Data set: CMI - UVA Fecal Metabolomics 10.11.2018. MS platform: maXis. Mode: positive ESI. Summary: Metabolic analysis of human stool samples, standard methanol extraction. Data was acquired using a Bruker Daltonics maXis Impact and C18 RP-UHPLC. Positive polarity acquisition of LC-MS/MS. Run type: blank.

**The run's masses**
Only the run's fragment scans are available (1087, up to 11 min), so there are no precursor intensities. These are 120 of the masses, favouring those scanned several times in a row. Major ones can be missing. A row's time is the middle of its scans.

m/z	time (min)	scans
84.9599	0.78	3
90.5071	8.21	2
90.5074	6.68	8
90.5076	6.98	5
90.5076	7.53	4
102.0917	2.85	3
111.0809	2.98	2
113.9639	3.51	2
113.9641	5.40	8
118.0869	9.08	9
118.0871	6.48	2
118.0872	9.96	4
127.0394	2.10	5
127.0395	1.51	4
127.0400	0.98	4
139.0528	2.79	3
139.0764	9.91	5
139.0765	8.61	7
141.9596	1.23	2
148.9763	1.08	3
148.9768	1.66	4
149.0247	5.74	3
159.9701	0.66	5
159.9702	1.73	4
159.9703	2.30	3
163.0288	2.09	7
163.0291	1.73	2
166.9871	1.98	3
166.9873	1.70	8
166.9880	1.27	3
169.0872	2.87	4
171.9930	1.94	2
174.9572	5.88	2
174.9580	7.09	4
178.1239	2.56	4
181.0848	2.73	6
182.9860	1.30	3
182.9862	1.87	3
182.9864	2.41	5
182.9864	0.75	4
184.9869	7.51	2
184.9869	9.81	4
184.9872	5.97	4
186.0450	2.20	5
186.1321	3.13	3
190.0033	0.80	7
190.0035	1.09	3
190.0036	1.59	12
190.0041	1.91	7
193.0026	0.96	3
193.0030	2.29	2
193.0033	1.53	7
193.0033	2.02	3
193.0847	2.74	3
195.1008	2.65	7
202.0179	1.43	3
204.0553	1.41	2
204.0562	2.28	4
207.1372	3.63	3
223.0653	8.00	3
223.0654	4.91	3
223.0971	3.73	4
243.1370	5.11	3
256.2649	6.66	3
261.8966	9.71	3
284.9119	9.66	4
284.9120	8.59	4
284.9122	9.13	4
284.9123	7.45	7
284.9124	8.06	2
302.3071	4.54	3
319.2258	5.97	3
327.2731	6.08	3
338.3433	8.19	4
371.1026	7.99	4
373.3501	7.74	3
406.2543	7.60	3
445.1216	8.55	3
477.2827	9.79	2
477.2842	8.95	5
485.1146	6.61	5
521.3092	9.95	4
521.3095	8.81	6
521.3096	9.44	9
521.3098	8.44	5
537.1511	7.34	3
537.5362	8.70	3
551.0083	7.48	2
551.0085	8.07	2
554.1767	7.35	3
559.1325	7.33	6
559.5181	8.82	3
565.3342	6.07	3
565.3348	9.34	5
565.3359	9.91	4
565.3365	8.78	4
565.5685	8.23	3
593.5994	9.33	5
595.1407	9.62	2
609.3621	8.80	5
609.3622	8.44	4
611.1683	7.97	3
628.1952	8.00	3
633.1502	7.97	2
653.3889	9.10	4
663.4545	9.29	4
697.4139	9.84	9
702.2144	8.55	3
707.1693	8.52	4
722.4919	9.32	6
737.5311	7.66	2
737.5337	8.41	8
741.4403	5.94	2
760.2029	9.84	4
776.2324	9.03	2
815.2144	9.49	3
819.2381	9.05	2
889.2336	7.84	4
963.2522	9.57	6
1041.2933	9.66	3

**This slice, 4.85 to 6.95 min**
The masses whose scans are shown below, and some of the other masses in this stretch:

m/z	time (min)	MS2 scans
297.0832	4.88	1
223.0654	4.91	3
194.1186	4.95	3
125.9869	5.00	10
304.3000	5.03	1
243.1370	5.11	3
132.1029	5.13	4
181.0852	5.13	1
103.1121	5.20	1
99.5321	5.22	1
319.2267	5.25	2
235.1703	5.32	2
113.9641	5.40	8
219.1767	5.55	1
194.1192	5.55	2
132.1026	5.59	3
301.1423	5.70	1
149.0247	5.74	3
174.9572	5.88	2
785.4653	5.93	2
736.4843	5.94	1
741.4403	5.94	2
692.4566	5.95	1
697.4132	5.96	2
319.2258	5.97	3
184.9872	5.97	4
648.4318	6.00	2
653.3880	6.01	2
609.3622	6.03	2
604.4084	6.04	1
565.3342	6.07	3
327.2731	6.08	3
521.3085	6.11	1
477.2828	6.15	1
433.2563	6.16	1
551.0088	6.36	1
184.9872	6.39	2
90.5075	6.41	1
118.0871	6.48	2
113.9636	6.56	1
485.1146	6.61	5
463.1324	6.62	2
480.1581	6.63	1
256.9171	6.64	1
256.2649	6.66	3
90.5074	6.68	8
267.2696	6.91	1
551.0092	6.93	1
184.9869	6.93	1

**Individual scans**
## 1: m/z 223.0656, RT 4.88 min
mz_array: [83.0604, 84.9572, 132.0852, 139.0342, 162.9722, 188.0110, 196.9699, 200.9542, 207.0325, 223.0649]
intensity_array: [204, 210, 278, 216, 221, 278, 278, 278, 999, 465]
Best ion formula, uncertain: C9H19S3+. A better scan would help confirm this. Much of the strong signal is not assigned to this ion.

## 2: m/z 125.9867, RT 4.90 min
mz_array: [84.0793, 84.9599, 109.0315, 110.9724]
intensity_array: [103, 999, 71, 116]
Reads as inorganic or metal-containing ion. A better scan would help confirm this.

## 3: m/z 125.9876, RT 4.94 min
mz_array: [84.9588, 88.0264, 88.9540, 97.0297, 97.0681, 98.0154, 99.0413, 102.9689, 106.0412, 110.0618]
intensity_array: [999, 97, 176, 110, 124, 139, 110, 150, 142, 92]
Reads as inorganic or metal-containing ion. A better scan would help confirm this.

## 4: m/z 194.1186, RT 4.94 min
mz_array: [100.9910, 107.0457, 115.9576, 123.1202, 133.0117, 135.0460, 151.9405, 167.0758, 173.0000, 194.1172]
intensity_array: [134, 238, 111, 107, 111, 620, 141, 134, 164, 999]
Best ion formula, uncertain: C11H16NO2+. Much of the strong signal is not assigned to this ion.

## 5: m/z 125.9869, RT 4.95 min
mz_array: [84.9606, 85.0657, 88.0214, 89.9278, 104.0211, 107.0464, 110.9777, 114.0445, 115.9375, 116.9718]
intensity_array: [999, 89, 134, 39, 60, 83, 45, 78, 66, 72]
Reads as inorganic or metal-containing ion.

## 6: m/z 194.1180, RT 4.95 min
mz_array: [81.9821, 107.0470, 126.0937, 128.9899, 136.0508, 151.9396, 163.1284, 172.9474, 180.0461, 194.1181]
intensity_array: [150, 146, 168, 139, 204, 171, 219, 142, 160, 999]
Ion formula C11H16NO2+; adduct and structure open. Much of the strong signal is not assigned to this ion.

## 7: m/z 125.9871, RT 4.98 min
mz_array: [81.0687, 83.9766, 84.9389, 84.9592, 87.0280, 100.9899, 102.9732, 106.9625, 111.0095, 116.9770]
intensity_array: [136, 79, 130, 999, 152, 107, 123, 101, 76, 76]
Reads as inorganic or metal-containing ion.

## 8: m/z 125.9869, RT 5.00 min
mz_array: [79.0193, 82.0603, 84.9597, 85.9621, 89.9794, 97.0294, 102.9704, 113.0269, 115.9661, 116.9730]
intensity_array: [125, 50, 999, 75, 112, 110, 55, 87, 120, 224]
Reads as inorganic or metal-containing ion.

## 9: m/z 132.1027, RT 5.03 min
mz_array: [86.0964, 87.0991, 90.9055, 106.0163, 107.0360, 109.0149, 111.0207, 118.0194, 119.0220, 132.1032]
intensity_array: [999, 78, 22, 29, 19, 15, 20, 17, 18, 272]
Likely formula C6H13NO2 ([M+H]+, ion C6H14NO2+). A better scan would help confirm this.
Ranked candidates for C6H13NO2 [M+H]+:
Leucine, CC(C)CC(N)C(=O)O 41%
Isoleucine, CCC(C)C(N)C(=O)O 8%
something else 51%
Peak assignments:
86.0964: C5H12N+ (loss of CH2O2)
132.1032: C6H14NO2+ precursor

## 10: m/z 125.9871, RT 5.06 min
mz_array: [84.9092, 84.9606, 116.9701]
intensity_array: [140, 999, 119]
Best ion formula, uncertain: C3H6Cl2N+.
Peak assignments:
84.9606: CH3Cl2+ (loss of C2H3N)

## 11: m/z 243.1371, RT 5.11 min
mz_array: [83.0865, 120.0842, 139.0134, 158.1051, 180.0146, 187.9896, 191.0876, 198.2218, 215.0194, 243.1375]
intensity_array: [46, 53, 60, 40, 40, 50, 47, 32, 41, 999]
Best ion formula, uncertain: C14H20NaO2+. Another ion of the same compound would help confirm this.

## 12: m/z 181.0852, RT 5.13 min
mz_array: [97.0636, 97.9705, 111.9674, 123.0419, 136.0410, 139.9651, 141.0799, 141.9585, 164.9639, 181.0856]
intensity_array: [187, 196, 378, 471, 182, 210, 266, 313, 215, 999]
Best ion formula, uncertain: C10H13O3+. Another ion of the same compound would help confirm this. Much of the strong signal is not assigned to this ion.

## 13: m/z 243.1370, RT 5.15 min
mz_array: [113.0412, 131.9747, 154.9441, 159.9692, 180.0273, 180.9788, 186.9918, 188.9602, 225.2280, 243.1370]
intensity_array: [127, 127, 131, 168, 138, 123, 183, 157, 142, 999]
Best ion formula, uncertain: C14H20NaO2+. Another ion of the same compound would help confirm this. Much of the strong signal is not assigned to this ion.

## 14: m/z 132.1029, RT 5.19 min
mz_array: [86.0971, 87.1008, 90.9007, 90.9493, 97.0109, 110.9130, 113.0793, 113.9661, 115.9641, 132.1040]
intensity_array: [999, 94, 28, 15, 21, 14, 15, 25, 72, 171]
Likely formula C6H13NO2 ([M+H]+, ion C6H14NO2+). A better scan would help confirm this.
Ranked candidates for C6H13NO2 [M+H]+:
Leucine, CC(C)CC(N)C(=O)O 43%
Isoleucine, CCC(C)C(N)C(=O)O 6%
something else 51%
Peak assignments:
86.0971: C5H12N+ (loss of CH2O2)

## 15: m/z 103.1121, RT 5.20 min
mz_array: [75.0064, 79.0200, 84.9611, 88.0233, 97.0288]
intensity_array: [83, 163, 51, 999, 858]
Best ion formula, uncertain: C6H15O+. This spectrum alone may not be enough to confirm it. Much of the strong signal is not assigned to this ion.

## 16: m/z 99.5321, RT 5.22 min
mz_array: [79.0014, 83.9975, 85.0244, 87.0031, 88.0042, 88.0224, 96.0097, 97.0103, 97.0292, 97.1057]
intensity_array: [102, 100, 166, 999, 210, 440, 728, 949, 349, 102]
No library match. Formula: undetermined.

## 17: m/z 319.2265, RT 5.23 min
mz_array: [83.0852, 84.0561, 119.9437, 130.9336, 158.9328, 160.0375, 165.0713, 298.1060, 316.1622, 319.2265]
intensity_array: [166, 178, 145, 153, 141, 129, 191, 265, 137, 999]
Best ion formula, uncertain: C18H32NaO3+. A better scan would help confirm this. Much of the strong signal is not assigned to this ion.

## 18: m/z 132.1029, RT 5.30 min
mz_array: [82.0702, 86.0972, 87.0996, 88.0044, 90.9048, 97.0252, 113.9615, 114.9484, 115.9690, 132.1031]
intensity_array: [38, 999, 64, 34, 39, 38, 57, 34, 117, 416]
Tentatively Leucine, CC(C)CC(N)C(=O)O or a related isomer (C6H13NO2, [M+H]+). A better scan would help confirm this.
Peak assignments:
86.0972: C5H12N+ (loss of CH2O2)
132.1031: C6H14NO2+ precursor

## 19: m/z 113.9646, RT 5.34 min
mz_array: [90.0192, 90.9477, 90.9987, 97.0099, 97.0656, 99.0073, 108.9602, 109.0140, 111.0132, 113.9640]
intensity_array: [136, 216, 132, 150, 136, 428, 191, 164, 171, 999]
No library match. Formula: undetermined.

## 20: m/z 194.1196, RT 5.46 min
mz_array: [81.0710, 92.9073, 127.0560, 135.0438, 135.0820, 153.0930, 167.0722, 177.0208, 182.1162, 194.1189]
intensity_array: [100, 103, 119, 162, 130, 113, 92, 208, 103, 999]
Best ion formula, uncertain: C11H16NO2+. A better scan would help confirm this.

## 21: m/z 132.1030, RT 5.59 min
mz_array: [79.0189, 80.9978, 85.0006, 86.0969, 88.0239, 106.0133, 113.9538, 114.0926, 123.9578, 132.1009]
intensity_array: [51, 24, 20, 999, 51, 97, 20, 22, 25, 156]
Likely formula C6H13NO2 ([M+H]+, ion C6H14NO2+). Class: Carboxylic acids and derivatives.
Peak assignments:
86.0969: C5H12N+ (loss of CH2O2)
132.1009: C6H14NO2+ precursor

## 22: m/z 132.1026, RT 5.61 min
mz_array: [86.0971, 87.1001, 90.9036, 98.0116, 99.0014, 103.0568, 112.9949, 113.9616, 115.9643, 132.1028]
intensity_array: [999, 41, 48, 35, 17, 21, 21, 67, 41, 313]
Tentatively Leucine, CC(C)CC(N)C(=O)O or a related isomer (C6H13NO2, [M+H]+). Class: Carboxylic acids and derivatives. A better scan would help confirm this.
Peak assignments:
86.0971: C5H12N+ (loss of CH2O2)
132.1028: C6H14NO2+ precursor

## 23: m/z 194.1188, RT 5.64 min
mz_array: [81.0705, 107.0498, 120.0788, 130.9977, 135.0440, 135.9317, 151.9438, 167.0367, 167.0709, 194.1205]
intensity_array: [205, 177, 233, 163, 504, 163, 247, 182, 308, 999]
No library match. Formula: undetermined. Precursor loses C3H9N to 135.0440.

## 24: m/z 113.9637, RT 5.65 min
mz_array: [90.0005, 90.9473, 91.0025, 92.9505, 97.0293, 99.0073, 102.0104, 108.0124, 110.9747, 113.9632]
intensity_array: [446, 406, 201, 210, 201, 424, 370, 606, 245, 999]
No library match. Formula: undetermined.

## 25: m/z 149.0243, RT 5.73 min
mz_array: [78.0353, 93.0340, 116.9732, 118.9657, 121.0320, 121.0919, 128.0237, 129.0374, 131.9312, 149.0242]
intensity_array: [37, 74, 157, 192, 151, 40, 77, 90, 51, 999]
Best ion formula, uncertain: C8H5O3+. A better scan would help confirm this.

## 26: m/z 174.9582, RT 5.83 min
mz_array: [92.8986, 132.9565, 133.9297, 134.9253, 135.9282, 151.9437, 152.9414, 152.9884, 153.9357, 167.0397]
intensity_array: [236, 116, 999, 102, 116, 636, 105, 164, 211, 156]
Reads as inorganic or metal-containing ion.

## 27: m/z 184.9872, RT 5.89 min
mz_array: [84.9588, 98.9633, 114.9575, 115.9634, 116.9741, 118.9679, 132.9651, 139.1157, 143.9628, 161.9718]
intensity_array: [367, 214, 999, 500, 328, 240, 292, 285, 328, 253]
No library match. Formula: undetermined.

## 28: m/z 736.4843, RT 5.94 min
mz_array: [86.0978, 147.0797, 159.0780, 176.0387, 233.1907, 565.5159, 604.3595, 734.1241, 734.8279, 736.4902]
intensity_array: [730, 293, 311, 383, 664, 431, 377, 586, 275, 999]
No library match. Formula: undetermined.

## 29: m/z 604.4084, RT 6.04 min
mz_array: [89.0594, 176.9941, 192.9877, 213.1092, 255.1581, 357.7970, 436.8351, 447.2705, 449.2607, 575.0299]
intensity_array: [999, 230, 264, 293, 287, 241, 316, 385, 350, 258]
Best ion formula, uncertain: C31H58NO10+. This spectrum alone may not be enough to confirm it. Much of the strong signal is not assigned to this ion.

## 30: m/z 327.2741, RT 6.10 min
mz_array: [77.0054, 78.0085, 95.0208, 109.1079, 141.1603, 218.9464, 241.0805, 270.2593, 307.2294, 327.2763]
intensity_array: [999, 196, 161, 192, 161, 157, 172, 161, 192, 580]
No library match. Formula: undetermined.

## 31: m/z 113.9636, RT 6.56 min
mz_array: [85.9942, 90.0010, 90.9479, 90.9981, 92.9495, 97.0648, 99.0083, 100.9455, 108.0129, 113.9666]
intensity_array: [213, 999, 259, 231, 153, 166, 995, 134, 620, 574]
Reads as inorganic or metal-containing ion. A better scan would help confirm this.

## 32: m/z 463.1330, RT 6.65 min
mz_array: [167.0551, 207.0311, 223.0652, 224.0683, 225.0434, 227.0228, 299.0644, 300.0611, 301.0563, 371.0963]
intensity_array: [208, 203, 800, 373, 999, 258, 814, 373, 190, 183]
Reads as siloxane background ion.

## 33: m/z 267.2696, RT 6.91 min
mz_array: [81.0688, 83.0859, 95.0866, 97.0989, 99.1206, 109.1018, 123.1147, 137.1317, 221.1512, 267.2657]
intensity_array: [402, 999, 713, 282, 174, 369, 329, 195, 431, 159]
Ion formula C18H35O+; adduct and structure open. Much of the strong signal is not assigned to this ion.

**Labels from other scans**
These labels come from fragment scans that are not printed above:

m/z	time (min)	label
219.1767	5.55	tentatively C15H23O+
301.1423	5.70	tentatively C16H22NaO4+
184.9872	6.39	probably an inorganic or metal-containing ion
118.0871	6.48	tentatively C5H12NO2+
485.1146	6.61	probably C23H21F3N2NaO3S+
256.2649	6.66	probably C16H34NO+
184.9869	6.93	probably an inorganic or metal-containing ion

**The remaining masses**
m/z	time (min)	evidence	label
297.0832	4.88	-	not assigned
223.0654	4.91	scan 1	tentatively C9H19S3+ (the spectrum may be mixed)
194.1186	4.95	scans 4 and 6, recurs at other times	tentatively C11H16NO2+ (the spectrum may be mixed) (perhaps background, or a peak's tail)
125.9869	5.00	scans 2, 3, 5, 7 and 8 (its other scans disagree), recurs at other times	probably an inorganic or metal-containing ion (perhaps background, or a peak's tail)
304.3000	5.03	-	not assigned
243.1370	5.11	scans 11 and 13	tentatively C14H20NaO2+
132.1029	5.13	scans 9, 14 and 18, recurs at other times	tentatively Leucine or an isomer, C6H13NO2 [M+H]+ (perhaps background, or a peak's tail)
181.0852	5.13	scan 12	tentatively C10H13O3+ (the spectrum may be mixed)
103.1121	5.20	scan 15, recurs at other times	tentatively C6H15O+ (the spectrum may be mixed) (perhaps background, or a peak's tail)
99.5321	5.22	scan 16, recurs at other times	not assigned (perhaps background, or a peak's tail)
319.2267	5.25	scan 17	tentatively C18H32NaO3+ (the spectrum may be mixed)
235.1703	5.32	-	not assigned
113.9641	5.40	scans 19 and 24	not assigned
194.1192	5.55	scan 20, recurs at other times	tentatively C11H16NO2+ (perhaps background, or a peak's tail)
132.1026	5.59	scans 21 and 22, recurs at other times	tentatively Leucine or an isomer, C6H13NO2 [M+H]+ (perhaps background, or a peak's tail)
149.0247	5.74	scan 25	tentatively C8H5O3+
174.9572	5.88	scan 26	probably an inorganic or metal-containing ion
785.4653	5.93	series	probably a PEG-type polymer or detergent, in a series 44.026 Da apart in neutral mass
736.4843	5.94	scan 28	not assigned
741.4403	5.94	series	probably a PEG-type polymer or detergent, in a series 44.026 Da apart in neutral mass
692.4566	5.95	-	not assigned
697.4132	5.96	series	probably a PEG-type polymer or detergent, in a series 44.026 Da apart in neutral mass
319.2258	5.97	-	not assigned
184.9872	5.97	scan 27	not assigned
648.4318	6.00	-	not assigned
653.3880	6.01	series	probably a PEG-type polymer or detergent, in a series 44.026 Da apart in neutral mass
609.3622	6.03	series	probably a PEG-type polymer or detergent, in a series 44.026 Da apart in neutral mass
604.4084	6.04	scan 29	tentatively C31H58NO10+ (the spectrum may be mixed)
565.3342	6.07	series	probably a PEG-type polymer or detergent, in a series 44.026 Da apart in neutral mass
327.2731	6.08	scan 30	not assigned
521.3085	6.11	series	probably a PEG-type polymer or detergent, in a series 44.026 Da apart in neutral mass
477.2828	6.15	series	probably a PEG-type polymer or detergent, in a series 44.026 Da apart in neutral mass
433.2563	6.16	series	probably a PEG-type polymer or detergent, in a series 44.026 Da apart in neutral mass
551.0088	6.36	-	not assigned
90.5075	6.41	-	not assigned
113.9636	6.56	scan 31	probably an inorganic or metal-containing ion
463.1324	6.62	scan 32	probably a siloxane background ion
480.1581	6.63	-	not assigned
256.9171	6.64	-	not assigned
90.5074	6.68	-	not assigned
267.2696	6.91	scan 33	probably C18H35O+ (the spectrum may be mixed)
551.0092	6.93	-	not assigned